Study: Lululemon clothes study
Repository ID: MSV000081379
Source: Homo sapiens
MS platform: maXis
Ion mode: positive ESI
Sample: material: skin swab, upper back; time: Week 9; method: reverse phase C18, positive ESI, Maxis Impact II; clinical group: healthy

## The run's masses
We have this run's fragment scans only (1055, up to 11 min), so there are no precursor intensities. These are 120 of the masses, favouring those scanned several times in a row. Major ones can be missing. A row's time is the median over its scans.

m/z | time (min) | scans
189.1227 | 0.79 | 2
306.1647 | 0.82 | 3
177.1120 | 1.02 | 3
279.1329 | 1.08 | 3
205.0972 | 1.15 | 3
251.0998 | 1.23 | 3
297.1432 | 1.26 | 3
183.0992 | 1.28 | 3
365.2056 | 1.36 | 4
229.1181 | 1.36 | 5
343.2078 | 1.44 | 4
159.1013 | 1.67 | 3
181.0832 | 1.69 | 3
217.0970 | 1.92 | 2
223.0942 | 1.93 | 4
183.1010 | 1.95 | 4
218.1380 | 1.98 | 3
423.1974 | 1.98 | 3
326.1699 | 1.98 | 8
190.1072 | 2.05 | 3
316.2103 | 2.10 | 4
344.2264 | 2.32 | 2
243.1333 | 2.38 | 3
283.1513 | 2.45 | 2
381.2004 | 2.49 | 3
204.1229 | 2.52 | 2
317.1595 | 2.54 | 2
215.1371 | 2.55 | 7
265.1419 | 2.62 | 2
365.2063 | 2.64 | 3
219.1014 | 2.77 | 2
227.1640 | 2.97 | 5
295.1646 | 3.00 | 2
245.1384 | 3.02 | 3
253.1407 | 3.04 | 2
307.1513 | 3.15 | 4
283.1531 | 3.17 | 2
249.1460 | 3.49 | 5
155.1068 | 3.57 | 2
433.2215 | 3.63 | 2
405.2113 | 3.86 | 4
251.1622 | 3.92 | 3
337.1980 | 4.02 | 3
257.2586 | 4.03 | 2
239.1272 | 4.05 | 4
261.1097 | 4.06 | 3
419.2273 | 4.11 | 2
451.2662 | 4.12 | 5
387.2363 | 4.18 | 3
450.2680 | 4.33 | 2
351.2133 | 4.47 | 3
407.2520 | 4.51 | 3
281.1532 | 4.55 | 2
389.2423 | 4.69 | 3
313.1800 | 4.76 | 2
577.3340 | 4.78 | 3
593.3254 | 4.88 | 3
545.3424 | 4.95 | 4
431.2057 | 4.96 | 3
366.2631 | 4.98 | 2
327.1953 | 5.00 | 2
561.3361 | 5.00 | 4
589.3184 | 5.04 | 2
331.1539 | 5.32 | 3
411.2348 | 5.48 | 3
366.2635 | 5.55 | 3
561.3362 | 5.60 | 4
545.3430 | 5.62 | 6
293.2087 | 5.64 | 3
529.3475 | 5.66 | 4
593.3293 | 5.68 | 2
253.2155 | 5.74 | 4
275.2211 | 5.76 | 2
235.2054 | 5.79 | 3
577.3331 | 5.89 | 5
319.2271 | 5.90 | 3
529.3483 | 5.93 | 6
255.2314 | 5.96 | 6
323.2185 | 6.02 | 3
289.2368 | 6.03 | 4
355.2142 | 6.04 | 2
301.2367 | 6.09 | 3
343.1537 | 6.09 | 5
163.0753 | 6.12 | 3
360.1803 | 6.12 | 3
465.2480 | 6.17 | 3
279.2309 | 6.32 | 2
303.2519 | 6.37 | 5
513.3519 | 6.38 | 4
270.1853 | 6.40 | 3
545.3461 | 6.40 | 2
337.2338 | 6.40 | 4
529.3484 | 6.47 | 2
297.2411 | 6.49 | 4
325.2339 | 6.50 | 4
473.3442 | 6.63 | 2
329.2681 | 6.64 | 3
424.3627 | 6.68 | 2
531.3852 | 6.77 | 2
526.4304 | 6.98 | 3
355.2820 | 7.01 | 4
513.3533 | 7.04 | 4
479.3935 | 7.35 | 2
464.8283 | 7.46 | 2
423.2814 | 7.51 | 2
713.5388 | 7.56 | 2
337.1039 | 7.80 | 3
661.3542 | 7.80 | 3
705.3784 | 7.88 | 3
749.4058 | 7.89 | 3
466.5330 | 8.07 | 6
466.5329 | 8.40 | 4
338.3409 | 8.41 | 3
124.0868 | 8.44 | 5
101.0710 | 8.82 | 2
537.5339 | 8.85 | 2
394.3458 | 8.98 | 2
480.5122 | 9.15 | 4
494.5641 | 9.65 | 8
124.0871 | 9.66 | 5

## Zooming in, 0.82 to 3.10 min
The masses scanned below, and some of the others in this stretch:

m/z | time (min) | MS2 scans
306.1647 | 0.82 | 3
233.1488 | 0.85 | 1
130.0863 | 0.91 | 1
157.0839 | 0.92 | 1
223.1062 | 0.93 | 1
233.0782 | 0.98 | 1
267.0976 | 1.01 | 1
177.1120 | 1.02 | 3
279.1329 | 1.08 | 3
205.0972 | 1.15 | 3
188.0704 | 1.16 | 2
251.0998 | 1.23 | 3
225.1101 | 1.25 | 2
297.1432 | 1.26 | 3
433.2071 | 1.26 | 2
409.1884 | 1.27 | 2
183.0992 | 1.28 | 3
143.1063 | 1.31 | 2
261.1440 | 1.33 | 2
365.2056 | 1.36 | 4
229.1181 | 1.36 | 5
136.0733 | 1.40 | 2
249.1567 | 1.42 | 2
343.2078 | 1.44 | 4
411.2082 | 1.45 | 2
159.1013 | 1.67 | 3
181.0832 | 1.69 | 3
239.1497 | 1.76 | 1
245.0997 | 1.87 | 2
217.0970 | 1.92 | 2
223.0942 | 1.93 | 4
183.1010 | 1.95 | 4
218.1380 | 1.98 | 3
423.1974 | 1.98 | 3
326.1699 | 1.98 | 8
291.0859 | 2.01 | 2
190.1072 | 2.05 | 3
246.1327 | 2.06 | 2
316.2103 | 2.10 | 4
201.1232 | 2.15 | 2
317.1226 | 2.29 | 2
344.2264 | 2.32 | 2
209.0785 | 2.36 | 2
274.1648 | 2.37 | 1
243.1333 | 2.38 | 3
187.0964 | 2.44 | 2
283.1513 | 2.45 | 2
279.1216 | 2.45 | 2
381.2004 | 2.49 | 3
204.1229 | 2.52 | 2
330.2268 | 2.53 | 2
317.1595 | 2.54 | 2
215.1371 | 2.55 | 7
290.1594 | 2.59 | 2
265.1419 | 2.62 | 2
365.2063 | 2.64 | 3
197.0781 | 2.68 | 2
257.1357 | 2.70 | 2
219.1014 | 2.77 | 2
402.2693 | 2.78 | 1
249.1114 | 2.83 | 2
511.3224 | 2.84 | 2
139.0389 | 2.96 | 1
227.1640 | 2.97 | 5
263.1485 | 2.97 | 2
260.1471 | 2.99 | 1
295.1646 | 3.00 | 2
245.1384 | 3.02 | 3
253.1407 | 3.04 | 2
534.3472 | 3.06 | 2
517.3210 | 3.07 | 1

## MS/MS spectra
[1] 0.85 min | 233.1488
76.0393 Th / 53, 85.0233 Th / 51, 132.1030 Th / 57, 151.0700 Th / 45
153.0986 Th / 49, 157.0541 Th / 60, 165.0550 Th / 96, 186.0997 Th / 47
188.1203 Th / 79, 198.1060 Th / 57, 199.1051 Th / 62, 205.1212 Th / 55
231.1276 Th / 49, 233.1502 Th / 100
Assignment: Best ion formula, uncertain: C10H21N2O4+. This scan alone may not settle the call.

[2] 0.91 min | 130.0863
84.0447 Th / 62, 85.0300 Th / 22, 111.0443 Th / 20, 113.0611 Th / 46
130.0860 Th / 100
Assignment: Likely formula C6H11NO2 ([M+H]+, ion C6H12NO2+).
Peak assignments:
130.0860 C6H12NO2+ (precursor)
113.0611 C6H9O2+
85.0300 C4H5O2+
84.0447 C4H6NO+

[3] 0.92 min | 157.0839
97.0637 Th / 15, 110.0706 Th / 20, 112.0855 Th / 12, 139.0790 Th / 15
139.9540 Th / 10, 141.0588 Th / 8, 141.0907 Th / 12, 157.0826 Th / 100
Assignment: Best ion formula, uncertain: C6H14NaO3+. This scan alone may not settle the call.

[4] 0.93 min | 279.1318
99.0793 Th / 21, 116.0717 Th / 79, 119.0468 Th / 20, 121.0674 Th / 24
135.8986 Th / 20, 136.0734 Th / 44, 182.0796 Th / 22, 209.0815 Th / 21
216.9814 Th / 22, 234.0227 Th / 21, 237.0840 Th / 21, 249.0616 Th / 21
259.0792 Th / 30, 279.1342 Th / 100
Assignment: Best ion formula, uncertain: C14H19N2O4+. This scan alone may not settle the call.

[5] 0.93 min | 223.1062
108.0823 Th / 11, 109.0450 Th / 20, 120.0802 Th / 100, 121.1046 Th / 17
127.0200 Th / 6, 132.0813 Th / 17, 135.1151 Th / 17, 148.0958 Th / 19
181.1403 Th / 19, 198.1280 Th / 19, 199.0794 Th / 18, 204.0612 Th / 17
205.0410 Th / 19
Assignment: Best ion formula, uncertain: C11H15N2O3+. This scan alone may not settle the call.

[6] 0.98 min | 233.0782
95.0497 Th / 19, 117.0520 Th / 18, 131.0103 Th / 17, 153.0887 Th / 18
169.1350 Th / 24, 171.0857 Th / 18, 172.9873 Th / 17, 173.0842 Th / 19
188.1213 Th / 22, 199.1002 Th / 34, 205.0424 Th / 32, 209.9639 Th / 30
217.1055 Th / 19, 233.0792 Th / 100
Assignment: Best ion formula, uncertain: C11H14NaO4+. This ion alone may not settle the call.

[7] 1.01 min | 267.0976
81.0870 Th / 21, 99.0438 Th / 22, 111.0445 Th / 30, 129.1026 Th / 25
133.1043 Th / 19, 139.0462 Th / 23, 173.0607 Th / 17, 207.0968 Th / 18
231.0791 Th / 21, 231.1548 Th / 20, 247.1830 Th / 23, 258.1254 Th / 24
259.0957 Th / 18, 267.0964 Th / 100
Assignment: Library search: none. No confident formula. Mass differences fit 2 H2O to 231.0791.

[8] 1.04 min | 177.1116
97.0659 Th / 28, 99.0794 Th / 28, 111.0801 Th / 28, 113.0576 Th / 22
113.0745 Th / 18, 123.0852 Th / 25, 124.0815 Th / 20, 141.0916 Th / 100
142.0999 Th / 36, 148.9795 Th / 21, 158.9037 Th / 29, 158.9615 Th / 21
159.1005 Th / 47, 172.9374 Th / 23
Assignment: Likely formula C8H16O4 ([M+H]+, ion C8H17O4+).
Peak assignments:
159.1005 C8H15O3+
141.0916 C8H13O2+
111.0801 C7H11O+
99.0794 C6H11O+
97.0659 C6H9O+
Structure candidates for C8H16O4 [M+H]+, most likely first:
6-(hydroxymethyl)-2,5-dimethyloxane-3,4-diol, CC1OC(CO)C(C)C(O)C1O (7%)
2,3,5,6-tetramethyl-1,4-dioxane-2,5-diol, CC1OC(C)(O)C(C)OC1(C)O (5%)
2-(hydroxymethyl)-5,6-dimethyloxane-3,4-diol, CC1OC(CO)C(O)C(O)C1C (4%)
none of these (84%)

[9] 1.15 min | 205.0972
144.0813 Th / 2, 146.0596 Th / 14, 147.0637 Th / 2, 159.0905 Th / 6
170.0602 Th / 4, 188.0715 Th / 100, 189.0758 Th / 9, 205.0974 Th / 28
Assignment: [M+H]+ of Tryptophan (C11H12N2O2); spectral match. NC(Cc1c[nH]c2ccccc12)C(=O)O The isomer O=C(O)CNCc1c[nH]c2ccccc12 fits about as well.
Peak assignments:
205.0974 C11H13N2O2+ (precursor)
188.0715 C11H10NO2+
170.0602 C11H8NO+
159.0905 C10H11N2+
146.0596 C9H8NO+
144.0813 C10H10N+

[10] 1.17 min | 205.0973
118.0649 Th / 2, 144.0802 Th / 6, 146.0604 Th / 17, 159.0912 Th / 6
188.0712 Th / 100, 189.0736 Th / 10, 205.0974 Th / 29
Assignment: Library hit: Tryptophan; C11H12N2O2; [M+H]+; NC(Cc1c[nH]c2ccccc12)C(=O)O. The isomer O=C(O)CNCc1c[nH]c2ccccc12 fits about as well.
Peak assignments:
205.0974 C11H13N2O2+ (precursor)
188.0712 C11H10NO2+
159.0912 C10H11N2+
146.0604 C9H8NO+
144.0802 C10H10N+
118.0649 C8H8N+

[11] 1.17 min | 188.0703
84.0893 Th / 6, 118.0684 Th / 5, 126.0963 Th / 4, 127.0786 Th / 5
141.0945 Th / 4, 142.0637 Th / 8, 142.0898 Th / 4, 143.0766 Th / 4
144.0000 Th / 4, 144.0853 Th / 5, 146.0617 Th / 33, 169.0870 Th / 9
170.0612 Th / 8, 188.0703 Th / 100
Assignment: Comes out with scan 9, and the two masses fit one molecule, C11H12N2O2, as [M+H]+ there and [M+H-NH3]+ here. The ion is then C11H10NO2+.

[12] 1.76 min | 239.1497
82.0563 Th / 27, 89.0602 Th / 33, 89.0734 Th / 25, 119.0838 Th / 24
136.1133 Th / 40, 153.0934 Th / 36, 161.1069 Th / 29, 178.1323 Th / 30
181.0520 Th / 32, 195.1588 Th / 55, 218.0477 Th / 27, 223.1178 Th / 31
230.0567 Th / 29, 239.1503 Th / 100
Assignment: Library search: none. No confident formula. Mass differences fit CO2 to 195.1588. Small ions: 136.1133 C9H14N+, 89.0602 C4H9O2+. Often a marker: 89.0602 (polyethylene glycol unit); isomers are possible.

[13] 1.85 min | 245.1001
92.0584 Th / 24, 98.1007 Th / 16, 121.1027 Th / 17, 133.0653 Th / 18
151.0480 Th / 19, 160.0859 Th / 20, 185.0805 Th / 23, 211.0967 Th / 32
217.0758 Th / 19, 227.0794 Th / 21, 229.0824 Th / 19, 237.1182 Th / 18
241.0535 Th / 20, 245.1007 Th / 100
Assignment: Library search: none. No confident formula. Mass differences fit C2H4O2 to 185.0805. Small ions: 121.1027 C9H13+.

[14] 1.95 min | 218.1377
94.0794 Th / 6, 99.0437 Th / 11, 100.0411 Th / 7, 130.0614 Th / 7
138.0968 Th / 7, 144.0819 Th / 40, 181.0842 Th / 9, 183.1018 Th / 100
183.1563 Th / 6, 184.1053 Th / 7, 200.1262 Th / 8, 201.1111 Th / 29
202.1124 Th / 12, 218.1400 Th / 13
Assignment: Composition C10H20NO4+; not identified further.
Peak assignments:
218.1400 C10H20NO4+ (precursor)
201.1111 C10H17O4+
200.1262 C10H18NO3+
183.1018 C10H15O3+
100.0411 C4H6NO2+
99.0437 C5H7O2+

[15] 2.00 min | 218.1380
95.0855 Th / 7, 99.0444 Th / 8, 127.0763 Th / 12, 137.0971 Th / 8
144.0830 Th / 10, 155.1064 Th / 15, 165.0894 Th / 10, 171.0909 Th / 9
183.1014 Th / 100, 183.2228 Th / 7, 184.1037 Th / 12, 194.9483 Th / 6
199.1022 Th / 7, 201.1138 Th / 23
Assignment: Likely formula C10H16O4 ([M+NH4]+, ion C10H20NO4+).
Peak assignments:
201.1138 C10H17O4+
183.1014 C10H15O3+
165.0894 C10H13O2+
155.1064 C9H15O2+
137.0971 C9H13O+
127.0763 C7H11O2+
99.0444 C5H7O2+
95.0855 C7H11+
Structure candidates for C10H16O4 [M+NH4]+, most likely first:
6,9-dioxo-decanoic acid, CC(=O)CCC(=O)CCCCC(=O)O (32%)
2-[1-(carboxymethyl)cyclohexyl]acetic acid, O=C(O)CC1(CC(=O)O)CCCCC1 (5%)
none of these (63%)

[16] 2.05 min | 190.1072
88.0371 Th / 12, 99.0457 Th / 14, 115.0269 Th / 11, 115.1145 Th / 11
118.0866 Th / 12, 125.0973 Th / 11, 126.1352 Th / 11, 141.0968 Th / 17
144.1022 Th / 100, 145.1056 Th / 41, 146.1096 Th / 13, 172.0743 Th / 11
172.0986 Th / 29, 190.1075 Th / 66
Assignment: Composition C8H16NO4+; not identified further.
Peak assignments:
190.1075 C8H16NO4+ (precursor)
172.0986 C8H14NO3+
144.1022 C7H14NO2+
118.0866 C5H12NO2+
99.0457 C5H7O2+

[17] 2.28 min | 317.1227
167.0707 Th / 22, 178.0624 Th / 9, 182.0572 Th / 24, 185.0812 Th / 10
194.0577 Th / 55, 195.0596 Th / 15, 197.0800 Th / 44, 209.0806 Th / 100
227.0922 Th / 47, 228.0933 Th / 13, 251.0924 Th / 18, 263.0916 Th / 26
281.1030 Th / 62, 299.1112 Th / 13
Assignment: Composition C14H21O8+; not identified further. Possibly formed in the source.
Peak assignments:
299.1112 C14H19O7+
281.1030 C14H17O6+
263.0916 C14H15O5+
251.0924 C13H15O5+
227.0922 C11H15O5+
209.0806 C11H13O4+
197.0800 C10H13O4+
185.0812 C9H13O4+
167.0707 C9H11O3+

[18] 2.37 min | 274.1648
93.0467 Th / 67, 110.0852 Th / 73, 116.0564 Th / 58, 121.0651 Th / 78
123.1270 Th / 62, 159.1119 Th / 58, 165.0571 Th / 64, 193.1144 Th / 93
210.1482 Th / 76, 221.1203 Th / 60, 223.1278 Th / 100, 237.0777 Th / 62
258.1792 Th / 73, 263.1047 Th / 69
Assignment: Best ion formula, uncertain: C13H24NO5+. This scan alone may not settle the call. Some main peaks are unassigned, so the spectrum may be mixed.

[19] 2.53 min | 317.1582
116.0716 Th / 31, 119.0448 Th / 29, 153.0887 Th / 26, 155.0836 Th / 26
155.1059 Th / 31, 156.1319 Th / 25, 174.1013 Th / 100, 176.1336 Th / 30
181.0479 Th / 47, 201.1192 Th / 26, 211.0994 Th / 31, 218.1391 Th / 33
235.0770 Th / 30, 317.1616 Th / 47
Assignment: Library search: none. No confident formula. Mass differences fit C6H10O5 to 155.1059. Small ions: 116.0716 C5H10NO2+.

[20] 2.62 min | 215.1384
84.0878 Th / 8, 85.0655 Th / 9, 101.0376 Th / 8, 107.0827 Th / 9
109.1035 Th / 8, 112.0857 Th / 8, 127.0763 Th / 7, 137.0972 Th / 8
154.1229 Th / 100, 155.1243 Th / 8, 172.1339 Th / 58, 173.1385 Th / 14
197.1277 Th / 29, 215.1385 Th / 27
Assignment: Likely formula C10H18N2O3 ([M+H]+, ion C10H19N2O3+).
Peak assignments:
215.1385 C10H19N2O3+ (precursor)
197.1277 C10H17N2O2+
172.1339 C9H18NO2+
154.1229 C9H16NO+
137.0972 C9H13O+
127.0763 C7H11O2+
107.0827 C3H11N2O2+
101.0376 C8H5+
85.0655 C5H9O+
Structure candidates for C10H18N2O3 [M+H]+, most likely first:
Dethiobiotin, CC1NC(=O)NC1CCCCCC(=O)O (36%)
2-[1-[(carbamoylamino)methyl]cyclohexyl]acetic acid, NC(=O)NCC1(CC(=O)O)CCCCC1 (16%)
none of these (48%)

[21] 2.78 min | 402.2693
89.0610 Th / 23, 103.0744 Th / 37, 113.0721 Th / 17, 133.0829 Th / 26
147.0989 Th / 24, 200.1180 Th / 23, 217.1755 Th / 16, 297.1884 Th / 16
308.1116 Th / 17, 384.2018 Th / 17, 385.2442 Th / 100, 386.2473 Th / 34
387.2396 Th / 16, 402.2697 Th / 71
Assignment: Composition C17H40NO9+; not identified further. This scan alone may not settle the call. Some main peaks are unassigned, so the spectrum may be mixed.

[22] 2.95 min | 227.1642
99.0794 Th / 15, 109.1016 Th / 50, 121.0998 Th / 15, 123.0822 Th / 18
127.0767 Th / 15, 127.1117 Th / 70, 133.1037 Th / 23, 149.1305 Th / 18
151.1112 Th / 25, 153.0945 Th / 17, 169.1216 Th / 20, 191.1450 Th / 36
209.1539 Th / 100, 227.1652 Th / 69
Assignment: Composition C13H23O3+; not identified further.
Peak assignments:
227.1652 C13H23O3+ (precursor)
209.1539 C13H21O2+
191.1450 C13H19O+
169.1216 C10H17O2+
151.1112 C10H15O+
127.1117 C8H15O+
127.0767 C7H11O2+
123.0822 C8H11O+
121.0998 C9H13+
109.1016 C8H13+
99.0794 C6H11O+

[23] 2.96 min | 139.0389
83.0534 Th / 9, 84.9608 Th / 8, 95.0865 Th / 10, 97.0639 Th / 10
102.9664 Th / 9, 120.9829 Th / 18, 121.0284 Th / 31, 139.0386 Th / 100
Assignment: Likely formula C7H6O3 ([M+H]+, ion C7H7O3+).

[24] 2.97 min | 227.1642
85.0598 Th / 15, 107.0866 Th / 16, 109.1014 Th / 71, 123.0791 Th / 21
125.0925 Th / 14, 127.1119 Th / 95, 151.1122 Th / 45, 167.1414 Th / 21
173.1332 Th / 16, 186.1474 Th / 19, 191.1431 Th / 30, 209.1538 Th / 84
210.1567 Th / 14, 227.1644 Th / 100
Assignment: Composition C13H23O3+; not identified further.
Peak assignments:
227.1644 C13H23O3+ (precursor)
209.1538 C13H21O2+
191.1431 C13H19O+
173.1332 C13H17+
167.1414 C11H19O+
151.1122 C10H15O+
127.1119 C8H15O+
123.0791 C8H11O+
109.1014 C8H13+
107.0866 C8H11+

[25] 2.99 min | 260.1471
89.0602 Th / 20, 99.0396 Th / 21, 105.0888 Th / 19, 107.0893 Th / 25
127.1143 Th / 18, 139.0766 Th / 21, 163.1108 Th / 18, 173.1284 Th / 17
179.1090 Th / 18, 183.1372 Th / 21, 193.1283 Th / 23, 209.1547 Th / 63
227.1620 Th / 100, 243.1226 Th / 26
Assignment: Best ion formula, uncertain: C12H22NO5+. This scan alone may not settle the call. Some main peaks are unassigned, so the spectrum may be mixed.

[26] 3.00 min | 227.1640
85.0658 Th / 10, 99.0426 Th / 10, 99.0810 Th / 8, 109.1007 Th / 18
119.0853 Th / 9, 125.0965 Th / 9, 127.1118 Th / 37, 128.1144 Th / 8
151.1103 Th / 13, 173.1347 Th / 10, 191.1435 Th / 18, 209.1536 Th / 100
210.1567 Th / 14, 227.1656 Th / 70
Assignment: Composition C13H23O3+; not identified further.
Peak assignments:
227.1656 C13H23O3+ (precursor)
209.1536 C13H21O2+
191.1435 C13H19O+
151.1103 C10H15O+
127.1118 C8H15O+
125.0965 C8H13O+
119.0853 C9H11+
109.1007 C8H13+
99.0810 C6H11O+
99.0426 C5H7O2+
85.0658 C5H9O+

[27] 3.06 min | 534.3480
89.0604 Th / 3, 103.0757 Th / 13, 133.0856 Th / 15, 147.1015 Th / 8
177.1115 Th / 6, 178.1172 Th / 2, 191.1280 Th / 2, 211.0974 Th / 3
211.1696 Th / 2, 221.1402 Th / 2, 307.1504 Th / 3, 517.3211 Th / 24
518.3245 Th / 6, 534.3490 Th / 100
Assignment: Likely formula C23H48O12 ([M+NH4]+, ion C23H52NO12+).
Peak assignments:
534.3490 C23H52NO12+ (precursor)
517.3211 C23H49O12+
221.1402 C10H21O5+
211.1696 C13H23O2+
211.0974 C11H15O4+
191.1280 C9H19O4+
177.1115 C8H17O4+
147.1015 C7H15O3+
133.0856 C6H13O3+
103.0757 C5H11O2+
89.0604 C4H9O2+
Structure candidates for C23H48O12 [M+NH4]+, most likely first:
COCCOCCOCCOCCOCCOCCOCCOCCOCCOCCOCCO (53%)
none of these (47%)

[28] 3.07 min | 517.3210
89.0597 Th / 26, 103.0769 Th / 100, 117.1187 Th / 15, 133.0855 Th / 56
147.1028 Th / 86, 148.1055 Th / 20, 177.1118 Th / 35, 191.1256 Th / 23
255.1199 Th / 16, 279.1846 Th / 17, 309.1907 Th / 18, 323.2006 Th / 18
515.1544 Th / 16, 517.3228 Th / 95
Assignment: Elutes with scan 27, and together they fit one molecule, C23H48O12, as [M+NH4]+ there and [M+H]+ here. [M+H]+ of C23H48O12; best candidate, uncertain: COCCOCCOCCOCCOCCOCCOCCOCCOCCOCCOCCO. Likely class: Organooxygen compounds.
Peak assignments:
517.3228 C23H49O12+ (precursor)
309.1907 C14H29O7+
191.1256 C9H19O4+
177.1118 C8H17O4+
147.1028 C7H15O3+
133.0855 C6H13O3+
103.0769 C5H11O2+
89.0597 C4H9O2+
Structure candidates for C23H48O12 [M+H]+, most likely first:
COCCOCCOCCOCCOCCOCCOCCOCCOCCOCCOCCO (69%)
none of these (31%)

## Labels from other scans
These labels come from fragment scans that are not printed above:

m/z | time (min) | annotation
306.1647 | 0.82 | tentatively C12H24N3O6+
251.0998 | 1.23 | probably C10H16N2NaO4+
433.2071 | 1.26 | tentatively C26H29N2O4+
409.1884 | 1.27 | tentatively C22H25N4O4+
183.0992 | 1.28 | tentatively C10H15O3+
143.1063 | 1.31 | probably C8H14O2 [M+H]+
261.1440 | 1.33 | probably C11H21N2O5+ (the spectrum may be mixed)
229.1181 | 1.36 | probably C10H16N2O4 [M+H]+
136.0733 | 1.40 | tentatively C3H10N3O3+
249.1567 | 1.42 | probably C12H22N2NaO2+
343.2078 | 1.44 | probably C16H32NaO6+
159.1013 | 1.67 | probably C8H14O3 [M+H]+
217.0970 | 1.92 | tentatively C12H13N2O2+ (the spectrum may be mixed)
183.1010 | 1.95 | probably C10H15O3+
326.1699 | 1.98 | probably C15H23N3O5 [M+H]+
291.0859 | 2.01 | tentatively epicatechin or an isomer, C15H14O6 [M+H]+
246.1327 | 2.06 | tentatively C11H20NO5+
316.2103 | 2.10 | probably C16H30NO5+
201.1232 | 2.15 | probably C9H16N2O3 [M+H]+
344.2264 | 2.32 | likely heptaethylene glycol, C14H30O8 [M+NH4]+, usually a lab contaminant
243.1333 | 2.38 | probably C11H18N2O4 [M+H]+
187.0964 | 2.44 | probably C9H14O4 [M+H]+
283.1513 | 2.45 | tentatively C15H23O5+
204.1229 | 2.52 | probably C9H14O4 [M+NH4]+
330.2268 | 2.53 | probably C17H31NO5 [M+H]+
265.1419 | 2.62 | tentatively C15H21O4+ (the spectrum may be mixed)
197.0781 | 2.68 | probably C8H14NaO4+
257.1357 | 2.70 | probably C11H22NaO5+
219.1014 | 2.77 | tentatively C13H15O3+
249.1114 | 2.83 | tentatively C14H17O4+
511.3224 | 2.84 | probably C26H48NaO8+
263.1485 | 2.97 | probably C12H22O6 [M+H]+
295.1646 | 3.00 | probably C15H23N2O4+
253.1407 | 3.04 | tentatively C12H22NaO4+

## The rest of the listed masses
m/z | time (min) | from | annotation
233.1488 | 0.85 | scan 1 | tentatively C10H21N2O4+
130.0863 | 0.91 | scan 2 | probably C6H11NO2 [M+H]+
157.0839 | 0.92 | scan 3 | tentatively C6H14NaO3+
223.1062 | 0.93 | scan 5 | tentatively C11H15N2O3+
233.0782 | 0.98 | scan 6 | tentatively C11H14NaO4+
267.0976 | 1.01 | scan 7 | unassigned
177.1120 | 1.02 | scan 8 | probably C8H16O4 [M+H]+
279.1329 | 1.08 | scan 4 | tentatively C14H19N2O4+
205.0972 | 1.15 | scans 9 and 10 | putatively Tryptophan or an isomer, C11H12N2O2 [M+H]+
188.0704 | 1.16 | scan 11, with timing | probably [M+H-NH3]+ of the molecule that gives 205.0972 (putatively Tryptophan or an isomer)
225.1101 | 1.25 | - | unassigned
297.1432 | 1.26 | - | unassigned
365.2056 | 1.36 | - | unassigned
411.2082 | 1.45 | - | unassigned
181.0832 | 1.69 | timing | probably [M+Na]+ of the molecule that gives 159.1013 (C8H14O3)
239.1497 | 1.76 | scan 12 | unassigned
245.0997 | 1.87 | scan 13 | unassigned
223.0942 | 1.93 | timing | probably [M+Na]+ of the molecule that gives 218.1380 (C10H16O4)
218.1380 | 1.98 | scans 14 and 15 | probably C10H16O4 [M+NH4]+
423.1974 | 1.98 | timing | probably [2M+Na]+ of the molecule that gives 218.1380 (C10H16O4)
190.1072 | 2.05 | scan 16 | C8H16NO4+
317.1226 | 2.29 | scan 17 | C14H21O8+
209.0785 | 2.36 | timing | probably [M+Na]+ of the molecule that gives 187.0964 (C9H14O4)
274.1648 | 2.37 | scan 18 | tentatively C13H24NO5+ (the spectrum may be mixed)
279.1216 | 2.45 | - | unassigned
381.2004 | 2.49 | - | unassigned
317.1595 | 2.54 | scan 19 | unassigned
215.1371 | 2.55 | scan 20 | probably C10H18N2O3 [M+H]+
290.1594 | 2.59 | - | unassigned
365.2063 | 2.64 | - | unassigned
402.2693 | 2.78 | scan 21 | probably C17H40NO9+ (the spectrum may be mixed)
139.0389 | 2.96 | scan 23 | probably C7H6O3 [M+H]+
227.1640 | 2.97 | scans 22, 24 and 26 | C13H23O3+
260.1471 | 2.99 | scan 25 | tentatively C12H22NO5+ (the spectrum may be mixed)
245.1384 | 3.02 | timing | probably [M+H-H2O]+ of the molecule that gives 263.1485 (C12H22O6)
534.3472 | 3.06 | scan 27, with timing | probably [M+NH4]+ of the molecule that gives 517.3210 (tentatively COCCOCCOCCOCCOCCOCCOCCOCCOCCOCCOCCO), usually a lab contaminant
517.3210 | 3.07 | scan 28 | tentatively COCCOCCOCCOCCOCCOCCOCCOCCOCCOCCOCCO, C23H48O12 [M+H]+, usually a lab contaminant

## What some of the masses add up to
- At 1.15 min, 2 masses probably come from one molecule, putatively Tryptophan or an isomer (C11H12N2O2): 205.0972 [M+H]+ and 188.0704 [M+H-NH3]+.
- At 1.67 min, 2 masses probably come from one molecule, C8H14O3: 159.1013 [M+H]+ and 181.0832 [M+Na]+.
- At 1.98 min, 3 masses probably come from one molecule, C10H16O4: 218.1380 [M+NH4]+, 223.0942 [M+Na]+ and 423.1974 [2M+Na]+.
- At 2.44 min, 2 masses probably come from one molecule, C9H14O4: 187.0964 [M+H]+ and 209.0785 [M+Na]+.
- At 2.97 min, 2 masses probably come from one molecule, C12H22O6: 263.1485 [M+H]+ and 245.1384 [M+H-H2O]+.
- At 3.07 min, 2 masses probably come from one molecule, tentatively COCCOCCOCCOCCOCCOCCOCCOCCOCCOCCOCCO (C23H48O12), usually a lab contaminant: 517.3210 [M+H]+ and 534.3472 [M+NH4]+.